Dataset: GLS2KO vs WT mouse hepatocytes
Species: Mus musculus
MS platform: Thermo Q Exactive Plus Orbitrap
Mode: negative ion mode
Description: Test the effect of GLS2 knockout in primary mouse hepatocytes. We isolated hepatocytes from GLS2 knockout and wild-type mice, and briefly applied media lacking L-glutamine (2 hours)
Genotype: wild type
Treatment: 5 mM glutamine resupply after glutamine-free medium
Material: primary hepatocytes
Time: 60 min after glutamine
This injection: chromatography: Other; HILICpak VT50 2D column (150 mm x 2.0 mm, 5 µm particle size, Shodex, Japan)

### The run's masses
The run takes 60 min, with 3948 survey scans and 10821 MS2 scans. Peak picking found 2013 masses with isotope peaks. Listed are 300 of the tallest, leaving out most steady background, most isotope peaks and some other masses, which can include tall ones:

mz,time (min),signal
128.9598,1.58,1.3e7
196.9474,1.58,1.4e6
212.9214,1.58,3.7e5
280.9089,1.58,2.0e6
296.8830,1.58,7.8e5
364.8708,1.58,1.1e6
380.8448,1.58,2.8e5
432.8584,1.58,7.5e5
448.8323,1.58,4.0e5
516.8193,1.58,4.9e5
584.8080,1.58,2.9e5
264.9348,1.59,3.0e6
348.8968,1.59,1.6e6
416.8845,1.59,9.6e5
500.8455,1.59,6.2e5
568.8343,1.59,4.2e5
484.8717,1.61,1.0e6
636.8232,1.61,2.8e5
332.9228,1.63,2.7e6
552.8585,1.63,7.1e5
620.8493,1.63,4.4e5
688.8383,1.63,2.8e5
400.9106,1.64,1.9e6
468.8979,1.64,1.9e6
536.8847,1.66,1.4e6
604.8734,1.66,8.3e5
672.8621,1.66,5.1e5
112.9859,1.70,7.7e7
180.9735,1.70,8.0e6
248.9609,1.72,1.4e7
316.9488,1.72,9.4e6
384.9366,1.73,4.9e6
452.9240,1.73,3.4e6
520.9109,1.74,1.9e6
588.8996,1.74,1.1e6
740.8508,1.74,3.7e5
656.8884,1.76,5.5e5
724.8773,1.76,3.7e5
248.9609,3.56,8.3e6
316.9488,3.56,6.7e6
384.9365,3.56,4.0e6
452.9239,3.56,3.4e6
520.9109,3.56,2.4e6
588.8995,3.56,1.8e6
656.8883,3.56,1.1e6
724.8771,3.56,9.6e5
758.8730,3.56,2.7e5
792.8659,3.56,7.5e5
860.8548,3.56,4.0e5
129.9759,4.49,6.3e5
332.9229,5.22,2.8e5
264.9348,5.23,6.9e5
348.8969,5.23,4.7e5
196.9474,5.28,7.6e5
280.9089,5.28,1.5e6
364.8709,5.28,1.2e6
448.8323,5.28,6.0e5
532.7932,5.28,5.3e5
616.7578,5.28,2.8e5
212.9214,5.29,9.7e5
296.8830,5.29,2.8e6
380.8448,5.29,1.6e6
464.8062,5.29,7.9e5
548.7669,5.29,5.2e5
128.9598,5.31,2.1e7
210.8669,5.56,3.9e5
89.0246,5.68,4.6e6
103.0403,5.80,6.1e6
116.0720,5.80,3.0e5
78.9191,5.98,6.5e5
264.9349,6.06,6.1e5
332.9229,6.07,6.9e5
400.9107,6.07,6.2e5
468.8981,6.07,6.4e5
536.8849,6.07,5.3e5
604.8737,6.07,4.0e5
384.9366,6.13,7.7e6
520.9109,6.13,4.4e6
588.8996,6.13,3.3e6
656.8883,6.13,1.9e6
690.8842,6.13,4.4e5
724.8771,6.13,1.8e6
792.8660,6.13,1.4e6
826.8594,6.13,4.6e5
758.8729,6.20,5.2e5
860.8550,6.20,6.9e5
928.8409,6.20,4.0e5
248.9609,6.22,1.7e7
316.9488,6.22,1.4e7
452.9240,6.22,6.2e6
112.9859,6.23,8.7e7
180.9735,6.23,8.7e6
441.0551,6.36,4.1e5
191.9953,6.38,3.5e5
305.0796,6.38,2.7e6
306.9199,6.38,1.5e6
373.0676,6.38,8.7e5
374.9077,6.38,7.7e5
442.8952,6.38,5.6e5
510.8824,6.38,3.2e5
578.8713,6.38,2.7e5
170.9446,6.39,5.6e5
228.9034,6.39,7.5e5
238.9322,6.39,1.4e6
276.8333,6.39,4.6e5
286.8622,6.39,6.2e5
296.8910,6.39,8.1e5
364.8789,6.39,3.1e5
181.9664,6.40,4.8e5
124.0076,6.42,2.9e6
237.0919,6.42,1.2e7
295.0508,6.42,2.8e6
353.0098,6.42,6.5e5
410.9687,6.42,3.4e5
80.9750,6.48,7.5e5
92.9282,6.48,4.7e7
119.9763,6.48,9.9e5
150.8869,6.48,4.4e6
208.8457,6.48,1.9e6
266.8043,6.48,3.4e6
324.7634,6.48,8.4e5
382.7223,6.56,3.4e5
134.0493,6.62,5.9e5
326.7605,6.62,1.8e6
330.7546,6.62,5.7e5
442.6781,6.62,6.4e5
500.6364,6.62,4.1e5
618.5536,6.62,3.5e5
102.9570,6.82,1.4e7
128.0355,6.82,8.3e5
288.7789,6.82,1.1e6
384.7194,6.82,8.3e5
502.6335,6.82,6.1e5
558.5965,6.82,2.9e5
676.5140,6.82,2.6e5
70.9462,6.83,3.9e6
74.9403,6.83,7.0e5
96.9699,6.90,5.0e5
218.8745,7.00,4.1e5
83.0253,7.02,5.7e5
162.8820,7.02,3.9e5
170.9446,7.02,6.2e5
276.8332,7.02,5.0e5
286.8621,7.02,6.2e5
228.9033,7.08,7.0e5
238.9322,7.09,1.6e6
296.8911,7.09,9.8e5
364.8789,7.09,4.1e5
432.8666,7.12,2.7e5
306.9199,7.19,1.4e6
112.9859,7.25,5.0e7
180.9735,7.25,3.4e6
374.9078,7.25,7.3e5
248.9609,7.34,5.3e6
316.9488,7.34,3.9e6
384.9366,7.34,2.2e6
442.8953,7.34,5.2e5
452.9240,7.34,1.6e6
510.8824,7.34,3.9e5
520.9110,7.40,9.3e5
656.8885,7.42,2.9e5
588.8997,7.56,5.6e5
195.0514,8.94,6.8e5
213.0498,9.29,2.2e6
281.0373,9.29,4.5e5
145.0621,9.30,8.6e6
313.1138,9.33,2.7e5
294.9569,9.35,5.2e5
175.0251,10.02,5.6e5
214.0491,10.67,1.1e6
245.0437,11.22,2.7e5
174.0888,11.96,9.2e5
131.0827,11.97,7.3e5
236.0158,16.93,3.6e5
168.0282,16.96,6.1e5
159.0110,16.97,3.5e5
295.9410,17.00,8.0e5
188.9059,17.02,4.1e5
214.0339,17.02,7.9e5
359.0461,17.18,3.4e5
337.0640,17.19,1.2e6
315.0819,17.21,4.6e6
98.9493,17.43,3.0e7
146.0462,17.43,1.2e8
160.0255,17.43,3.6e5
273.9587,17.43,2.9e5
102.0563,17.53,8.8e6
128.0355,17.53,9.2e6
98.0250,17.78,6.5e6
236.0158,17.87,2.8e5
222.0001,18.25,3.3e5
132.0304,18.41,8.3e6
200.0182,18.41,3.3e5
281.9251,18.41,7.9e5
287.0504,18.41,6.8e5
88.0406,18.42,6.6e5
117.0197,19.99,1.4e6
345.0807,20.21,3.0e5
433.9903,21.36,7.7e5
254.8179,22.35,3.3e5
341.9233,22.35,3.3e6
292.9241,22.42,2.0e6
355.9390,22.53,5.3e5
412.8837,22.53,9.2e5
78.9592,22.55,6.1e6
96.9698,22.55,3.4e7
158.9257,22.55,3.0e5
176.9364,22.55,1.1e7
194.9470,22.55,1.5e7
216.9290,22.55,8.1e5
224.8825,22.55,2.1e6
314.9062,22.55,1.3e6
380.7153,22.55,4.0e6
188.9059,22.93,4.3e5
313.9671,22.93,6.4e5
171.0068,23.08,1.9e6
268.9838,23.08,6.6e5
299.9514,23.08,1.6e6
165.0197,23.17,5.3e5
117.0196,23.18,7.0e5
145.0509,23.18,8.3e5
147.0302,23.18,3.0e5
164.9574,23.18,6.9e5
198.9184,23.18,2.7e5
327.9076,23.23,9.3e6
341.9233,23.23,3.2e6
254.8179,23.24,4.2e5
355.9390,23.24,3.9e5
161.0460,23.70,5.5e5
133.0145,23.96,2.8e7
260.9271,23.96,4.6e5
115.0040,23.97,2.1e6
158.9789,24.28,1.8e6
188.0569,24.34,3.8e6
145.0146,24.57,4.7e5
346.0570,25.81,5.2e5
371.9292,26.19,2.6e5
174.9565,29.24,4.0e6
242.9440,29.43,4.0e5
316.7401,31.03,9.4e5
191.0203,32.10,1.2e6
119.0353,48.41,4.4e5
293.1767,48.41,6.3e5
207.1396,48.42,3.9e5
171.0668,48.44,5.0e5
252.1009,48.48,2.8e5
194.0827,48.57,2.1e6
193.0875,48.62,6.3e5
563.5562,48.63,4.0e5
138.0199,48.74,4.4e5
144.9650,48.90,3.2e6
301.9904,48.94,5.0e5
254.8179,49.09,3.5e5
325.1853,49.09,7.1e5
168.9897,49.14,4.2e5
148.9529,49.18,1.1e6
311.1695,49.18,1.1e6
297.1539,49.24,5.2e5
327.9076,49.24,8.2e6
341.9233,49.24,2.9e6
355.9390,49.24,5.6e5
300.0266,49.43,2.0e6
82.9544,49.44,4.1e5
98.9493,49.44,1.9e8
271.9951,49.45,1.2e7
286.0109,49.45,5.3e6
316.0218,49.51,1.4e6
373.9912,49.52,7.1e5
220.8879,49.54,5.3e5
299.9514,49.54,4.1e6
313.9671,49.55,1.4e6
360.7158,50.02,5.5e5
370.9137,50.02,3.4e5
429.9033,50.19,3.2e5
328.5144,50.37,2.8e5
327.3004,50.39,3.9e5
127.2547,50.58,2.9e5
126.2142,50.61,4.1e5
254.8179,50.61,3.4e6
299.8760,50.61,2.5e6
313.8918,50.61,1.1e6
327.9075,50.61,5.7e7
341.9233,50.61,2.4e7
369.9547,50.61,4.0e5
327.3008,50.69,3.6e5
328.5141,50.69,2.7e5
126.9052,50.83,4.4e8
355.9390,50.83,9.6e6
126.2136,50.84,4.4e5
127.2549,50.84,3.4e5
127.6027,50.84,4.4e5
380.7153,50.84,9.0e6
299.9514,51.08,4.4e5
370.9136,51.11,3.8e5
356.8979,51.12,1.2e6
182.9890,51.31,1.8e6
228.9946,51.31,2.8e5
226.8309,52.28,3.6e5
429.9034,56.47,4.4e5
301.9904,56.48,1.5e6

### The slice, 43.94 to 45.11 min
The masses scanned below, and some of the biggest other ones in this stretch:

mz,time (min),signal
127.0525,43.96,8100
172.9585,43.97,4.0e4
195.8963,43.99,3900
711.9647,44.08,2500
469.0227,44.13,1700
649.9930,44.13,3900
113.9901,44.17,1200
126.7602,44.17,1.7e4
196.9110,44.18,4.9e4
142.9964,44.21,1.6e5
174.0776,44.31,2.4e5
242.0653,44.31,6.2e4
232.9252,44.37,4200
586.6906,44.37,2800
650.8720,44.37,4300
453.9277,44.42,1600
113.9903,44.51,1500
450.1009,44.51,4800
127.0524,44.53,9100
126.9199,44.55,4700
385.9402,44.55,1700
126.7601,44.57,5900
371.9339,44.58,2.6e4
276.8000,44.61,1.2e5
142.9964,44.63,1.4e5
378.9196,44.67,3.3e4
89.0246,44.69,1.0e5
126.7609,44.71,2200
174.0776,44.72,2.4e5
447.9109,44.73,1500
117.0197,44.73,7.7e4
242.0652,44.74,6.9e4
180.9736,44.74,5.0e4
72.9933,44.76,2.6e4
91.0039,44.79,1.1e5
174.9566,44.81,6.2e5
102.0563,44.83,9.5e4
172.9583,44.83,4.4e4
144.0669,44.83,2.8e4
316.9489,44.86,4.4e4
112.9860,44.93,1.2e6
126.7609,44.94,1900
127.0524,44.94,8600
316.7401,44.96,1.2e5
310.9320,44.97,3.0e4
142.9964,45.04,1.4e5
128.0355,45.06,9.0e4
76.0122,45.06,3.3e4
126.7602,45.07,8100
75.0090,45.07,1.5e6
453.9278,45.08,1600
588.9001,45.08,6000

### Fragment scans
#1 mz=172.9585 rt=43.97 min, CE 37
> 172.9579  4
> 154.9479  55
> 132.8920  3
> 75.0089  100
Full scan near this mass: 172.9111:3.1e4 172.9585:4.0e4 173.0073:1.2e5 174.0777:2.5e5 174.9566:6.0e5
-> Neutral losses: H2O to 154.9479. No confident formula. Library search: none. The spectrum may be mixed.

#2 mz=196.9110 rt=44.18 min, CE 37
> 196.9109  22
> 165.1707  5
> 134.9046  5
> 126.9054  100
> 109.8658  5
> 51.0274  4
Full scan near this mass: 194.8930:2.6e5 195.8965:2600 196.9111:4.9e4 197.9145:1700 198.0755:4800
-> Likely inorganic or metal-containing ion. Confidence 0.65.

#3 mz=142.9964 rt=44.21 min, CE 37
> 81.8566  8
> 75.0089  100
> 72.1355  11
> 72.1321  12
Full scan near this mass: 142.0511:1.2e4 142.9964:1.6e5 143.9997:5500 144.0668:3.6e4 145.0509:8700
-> Best ion formula, uncertain: C3H4NaO5-. Another ion of the same compound would help confirm this. Confidence 0.74.
Peak assignments: m/z 75.0089 C2H3O3-

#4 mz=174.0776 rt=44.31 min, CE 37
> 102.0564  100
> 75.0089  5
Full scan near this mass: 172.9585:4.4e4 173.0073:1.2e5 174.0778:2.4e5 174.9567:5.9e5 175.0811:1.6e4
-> Likely formula C7H13NO4 ([M-H]-, ion C7H12NO4-). Confidence 0.98. Likely class: Carboxylic acids and derivatives.
Peak assignments: m/z 75.0089 C2H3O3-; m/z 102.0564 C4H8NO2-

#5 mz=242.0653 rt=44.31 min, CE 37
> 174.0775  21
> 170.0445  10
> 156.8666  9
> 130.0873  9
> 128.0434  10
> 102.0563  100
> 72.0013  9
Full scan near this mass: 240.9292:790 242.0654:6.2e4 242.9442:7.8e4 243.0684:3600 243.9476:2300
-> Likely formula C7H13NO4 ([M-H+HCOONa]-, ion C8H13NNaO6-). Another ion of the same compound would help confirm this. Confidence 0.92.
Peak assignments: m/z 102.0563 C4H8NO2-; m/z 130.0873 C6H12NO2-; m/z 170.0445 C5H9NNaO4-; m/z 174.0775 C7H12NO4-

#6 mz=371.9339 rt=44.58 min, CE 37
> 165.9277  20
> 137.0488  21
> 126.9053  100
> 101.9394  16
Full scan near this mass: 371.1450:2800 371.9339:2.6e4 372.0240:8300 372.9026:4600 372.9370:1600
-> Likely inorganic or metal-containing ion. Confidence 0.65.

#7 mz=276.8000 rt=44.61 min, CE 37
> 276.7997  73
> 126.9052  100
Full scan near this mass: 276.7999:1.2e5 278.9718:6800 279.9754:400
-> Likely inorganic or metal-containing ion. Confidence 0.65.

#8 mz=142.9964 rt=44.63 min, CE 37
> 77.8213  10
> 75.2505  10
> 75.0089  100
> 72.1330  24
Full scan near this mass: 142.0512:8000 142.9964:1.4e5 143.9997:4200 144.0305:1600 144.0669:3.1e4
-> Best ion formula, uncertain: C3H4NaO5-. Another ion of the same compound would help confirm this. Confidence 0.64.
Peak assignments: m/z 75.0089 C2H3O3-

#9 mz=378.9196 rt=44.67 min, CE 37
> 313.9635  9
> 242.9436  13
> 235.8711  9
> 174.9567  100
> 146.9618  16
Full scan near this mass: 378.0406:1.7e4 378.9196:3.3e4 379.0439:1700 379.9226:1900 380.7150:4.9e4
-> Likely inorganic or metal-containing ion. Confidence 0.80.

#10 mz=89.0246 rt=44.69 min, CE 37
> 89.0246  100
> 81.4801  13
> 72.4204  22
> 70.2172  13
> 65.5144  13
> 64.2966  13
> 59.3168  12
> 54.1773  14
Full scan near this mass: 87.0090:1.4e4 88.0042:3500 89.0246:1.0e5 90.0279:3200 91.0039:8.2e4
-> Ion formula C3H5O3-; adduct and structure open. A better scan would help confirm this. Some main peaks are unassigned, so the spectrum may be mixed.

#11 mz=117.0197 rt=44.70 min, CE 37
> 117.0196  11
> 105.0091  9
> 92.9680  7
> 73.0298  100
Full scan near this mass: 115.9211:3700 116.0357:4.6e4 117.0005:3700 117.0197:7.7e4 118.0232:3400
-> Likely formula C4H6O4 ([M-H]-, ion C4H5O4-). Confidence 0.98.
Peak assignments: m/z 73.0298 C3H5O2-; m/z 117.0196 C4H5O4- precursor
Candidates for C4H6O4 [M-H]-, with the chance of each: Succinic acid, O=C(O)CCC(=O)O 0.41; Methylmalonic acid, CC(C(=O)O)C(=O)O 0.05; CC(O)C(=O)C(=O)O 0.05; something else 0.49

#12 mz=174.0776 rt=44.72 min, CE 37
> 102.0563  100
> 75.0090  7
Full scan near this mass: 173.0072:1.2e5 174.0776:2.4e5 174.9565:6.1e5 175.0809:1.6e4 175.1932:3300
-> Likely formula C7H13NO4 ([M-H]-, ion C7H12NO4-). Confidence 0.98.
Peak assignments: m/z 75.0090 C2H3O3-; m/z 102.0563 C4H8NO2-

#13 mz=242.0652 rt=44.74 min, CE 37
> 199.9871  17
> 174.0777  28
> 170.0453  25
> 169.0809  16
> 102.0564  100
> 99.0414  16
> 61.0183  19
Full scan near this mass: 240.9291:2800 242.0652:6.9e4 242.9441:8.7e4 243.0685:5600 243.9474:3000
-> Likely formula C7H13NO4 ([M-H+HCOONa]-, ion C8H13NNaO6-). Another ion of the same compound would help confirm this. Confidence 0.92.
Peak assignments: m/z 102.0564 C4H8NO2-; m/z 174.0777 C7H12NO4-

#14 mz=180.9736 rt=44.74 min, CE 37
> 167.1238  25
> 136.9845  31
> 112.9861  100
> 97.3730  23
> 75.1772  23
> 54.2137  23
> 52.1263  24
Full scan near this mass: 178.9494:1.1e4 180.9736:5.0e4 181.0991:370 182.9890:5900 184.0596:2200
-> Best ion formula, uncertain: C3HF3NaO4-. Another ion of the same compound would help confirm this. Confidence 0.67.
Peak assignments: m/z 112.9861 C2F3O2-; m/z 136.9845 C2HF3NaO2-

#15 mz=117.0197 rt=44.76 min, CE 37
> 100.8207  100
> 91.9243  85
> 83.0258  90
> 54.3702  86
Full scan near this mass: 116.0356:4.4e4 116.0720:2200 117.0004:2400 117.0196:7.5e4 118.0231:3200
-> Ion formula C4H5O4-; adduct and structure open. A better scan would help confirm this. Some main peaks are unassigned, so the spectrum may be mixed.

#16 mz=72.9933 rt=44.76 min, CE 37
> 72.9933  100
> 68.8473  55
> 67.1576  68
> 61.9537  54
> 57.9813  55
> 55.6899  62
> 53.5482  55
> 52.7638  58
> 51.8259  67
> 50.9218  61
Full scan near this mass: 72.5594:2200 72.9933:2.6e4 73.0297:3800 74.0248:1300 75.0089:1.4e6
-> Likely formula C2H2O3 ([M-H]-, ion C2HO3-). Some main peaks are unassigned, so the spectrum may be mixed.

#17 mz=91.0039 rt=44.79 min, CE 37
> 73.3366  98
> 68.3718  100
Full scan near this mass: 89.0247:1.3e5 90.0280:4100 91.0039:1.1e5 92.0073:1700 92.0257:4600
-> Best ion formula, uncertain: C2H3O4-. Another ion of the same compound would help confirm this. Some main peaks are unassigned, so the spectrum may be mixed.

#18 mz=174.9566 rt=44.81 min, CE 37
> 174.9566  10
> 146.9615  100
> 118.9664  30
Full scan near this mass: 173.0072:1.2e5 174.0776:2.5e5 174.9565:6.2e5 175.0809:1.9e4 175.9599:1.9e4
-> Likely inorganic or metal-containing ion. Confidence 0.80.

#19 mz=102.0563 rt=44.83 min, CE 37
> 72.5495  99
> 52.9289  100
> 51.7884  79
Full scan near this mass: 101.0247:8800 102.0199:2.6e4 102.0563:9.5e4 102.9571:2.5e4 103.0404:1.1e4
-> Best ion formula, uncertain: C4H8NO2-. May be an in-source fragment. Some main peaks are unassigned, so the spectrum may be mixed.

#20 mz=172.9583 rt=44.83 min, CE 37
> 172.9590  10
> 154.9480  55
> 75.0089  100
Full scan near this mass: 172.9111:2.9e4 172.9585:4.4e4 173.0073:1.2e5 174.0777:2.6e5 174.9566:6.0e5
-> Neutral losses: H2O to 154.9480. No confident formula. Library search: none. The spectrum may be mixed.

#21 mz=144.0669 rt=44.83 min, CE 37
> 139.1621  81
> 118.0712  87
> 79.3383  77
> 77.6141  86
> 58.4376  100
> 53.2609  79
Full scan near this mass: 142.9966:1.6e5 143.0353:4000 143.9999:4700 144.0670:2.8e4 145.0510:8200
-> Ion formula C6H10NO3-; adduct and structure open. A better scan would help confirm this. Some main peaks are unassigned, so the spectrum may be mixed.

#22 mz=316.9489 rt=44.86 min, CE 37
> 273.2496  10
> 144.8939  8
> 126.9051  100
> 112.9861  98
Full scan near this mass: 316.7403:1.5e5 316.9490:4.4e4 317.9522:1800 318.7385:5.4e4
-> Likely inorganic or metal-containing ion. Confidence 0.65. The spectrum may be mixed.

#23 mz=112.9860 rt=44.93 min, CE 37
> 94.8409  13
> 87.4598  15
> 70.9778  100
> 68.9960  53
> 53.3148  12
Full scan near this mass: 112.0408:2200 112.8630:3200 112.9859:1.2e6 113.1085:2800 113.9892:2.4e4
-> Ion formula C2F3O2-; adduct and structure open. A better scan would help confirm this. Some main peaks are unassigned, so the spectrum may be mixed.

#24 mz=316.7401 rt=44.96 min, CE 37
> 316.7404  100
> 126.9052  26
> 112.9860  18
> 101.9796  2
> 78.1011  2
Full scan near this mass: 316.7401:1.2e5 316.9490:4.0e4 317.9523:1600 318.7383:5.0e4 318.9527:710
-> Likely inorganic or metal-containing ion. Confidence 0.65.

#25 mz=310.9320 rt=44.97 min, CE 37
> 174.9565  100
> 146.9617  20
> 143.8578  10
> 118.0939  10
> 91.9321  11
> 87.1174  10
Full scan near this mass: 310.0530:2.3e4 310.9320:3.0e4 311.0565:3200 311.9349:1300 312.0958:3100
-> Likely inorganic or metal-containing ion. Confidence 0.65.

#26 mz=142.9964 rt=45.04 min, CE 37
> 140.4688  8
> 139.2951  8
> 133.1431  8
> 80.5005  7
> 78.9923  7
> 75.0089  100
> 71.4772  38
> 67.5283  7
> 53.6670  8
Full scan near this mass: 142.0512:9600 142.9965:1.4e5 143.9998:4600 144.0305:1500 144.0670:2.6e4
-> Best ion formula, uncertain: C3H4NaO5-. Another ion of the same compound would help confirm this. Confidence 0.80.
Peak assignments: m/z 75.0089 C2H3O3-

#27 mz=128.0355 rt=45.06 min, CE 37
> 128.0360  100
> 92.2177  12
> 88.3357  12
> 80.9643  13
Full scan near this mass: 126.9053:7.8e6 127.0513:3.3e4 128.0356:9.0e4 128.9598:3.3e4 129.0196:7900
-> Best ion formula, uncertain: C5H6NO3-. A better scan would help confirm this.

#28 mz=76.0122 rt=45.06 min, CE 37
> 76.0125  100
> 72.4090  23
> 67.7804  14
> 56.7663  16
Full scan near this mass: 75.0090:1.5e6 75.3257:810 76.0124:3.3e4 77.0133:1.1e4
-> Ion formula C2H3O3-; adduct and structure open. What was isolated is the M+1 isotope of that ion.

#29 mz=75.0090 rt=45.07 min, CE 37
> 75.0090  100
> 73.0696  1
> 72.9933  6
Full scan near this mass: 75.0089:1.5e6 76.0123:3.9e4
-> Ion formula C2H3O3-; adduct and structure open. A better scan would help confirm this.

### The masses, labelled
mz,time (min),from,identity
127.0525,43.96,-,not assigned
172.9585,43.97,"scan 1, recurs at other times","not assigned (perhaps background, or a peak's tail)"
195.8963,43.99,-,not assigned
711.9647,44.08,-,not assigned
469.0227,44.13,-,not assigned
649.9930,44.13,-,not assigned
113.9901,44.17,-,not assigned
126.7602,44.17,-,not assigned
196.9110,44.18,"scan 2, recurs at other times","probably an inorganic or metal-containing ion (perhaps background, or a peak's tail)"
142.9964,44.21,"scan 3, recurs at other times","tentatively C3H4NaO5- (perhaps background, or a peak's tail)"
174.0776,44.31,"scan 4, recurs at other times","probably C7H13NO4 [M-H]- (perhaps background, or a peak's tail)"
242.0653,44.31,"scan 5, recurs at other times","probably C7H13NO4 [M-H+HCOONa]- (perhaps background, or a peak's tail)"
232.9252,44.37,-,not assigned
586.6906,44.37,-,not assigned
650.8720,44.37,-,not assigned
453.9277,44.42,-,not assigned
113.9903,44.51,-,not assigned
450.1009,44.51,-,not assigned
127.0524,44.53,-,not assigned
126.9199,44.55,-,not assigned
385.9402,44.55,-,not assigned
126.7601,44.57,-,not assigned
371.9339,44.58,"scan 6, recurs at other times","probably an inorganic or metal-containing ion (perhaps background, or a peak's tail)"
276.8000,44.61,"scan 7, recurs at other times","probably an inorganic or metal-containing ion (perhaps background, or a peak's tail)"
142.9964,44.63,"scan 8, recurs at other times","tentatively C3H4NaO5- (perhaps background, or a peak's tail)"
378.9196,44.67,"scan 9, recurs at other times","probably an inorganic or metal-containing ion (perhaps background, or a peak's tail)"
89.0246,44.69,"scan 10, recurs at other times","probably C3H5O3- (the spectrum may be mixed) (perhaps background, or a peak's tail)"
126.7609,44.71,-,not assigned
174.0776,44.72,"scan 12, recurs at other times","probably C7H13NO4 [M-H]- (perhaps background, or a peak's tail)"
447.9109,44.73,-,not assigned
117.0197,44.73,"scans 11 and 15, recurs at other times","probably C4H6O4 [M-H]- (perhaps background, or a peak's tail)"
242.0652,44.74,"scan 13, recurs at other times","probably C7H13NO4 [M-H+HCOONa]- (perhaps background, or a peak's tail)"
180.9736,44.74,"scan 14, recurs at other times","tentatively C3HF3NaO4- (perhaps background, or a peak's tail)"
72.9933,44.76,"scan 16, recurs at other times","probably C2H2O3 [M-H]- (the spectrum may be mixed) (perhaps background, or a peak's tail)"
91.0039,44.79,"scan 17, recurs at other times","tentatively C2H3O4- (the spectrum may be mixed) (perhaps background, or a peak's tail)"
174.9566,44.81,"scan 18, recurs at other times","probably an inorganic or metal-containing ion (perhaps background, or a peak's tail)"
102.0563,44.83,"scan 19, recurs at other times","tentatively C4H8NO2- (the spectrum may be mixed) (perhaps background, or a peak's tail)"
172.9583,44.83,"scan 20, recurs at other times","not assigned (perhaps background, or a peak's tail)"
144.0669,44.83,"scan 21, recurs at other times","probably C6H10NO3- (the spectrum may be mixed) (perhaps background, or a peak's tail)"
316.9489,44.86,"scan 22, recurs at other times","probably an inorganic or metal-containing ion (perhaps background, or a peak's tail)"
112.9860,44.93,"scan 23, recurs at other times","probably C2F3O2- (the spectrum may be mixed) (perhaps background, or a peak's tail)"
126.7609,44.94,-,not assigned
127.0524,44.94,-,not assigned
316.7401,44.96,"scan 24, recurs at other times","probably an inorganic or metal-containing ion (perhaps background, or a peak's tail)"
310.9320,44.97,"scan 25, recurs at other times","probably an inorganic or metal-containing ion (perhaps background, or a peak's tail)"
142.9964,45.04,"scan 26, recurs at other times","tentatively C3H4NaO5- (perhaps background, or a peak's tail)"
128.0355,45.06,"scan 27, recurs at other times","tentatively C5H6NO3- (perhaps background, or a peak's tail)"
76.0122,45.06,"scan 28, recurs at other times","perhaps an isotope peak of C2H3O3- (perhaps background, or a peak's tail)"
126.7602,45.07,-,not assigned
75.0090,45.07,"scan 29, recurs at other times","probably C2H3O3- (perhaps background, or a peak's tail)"
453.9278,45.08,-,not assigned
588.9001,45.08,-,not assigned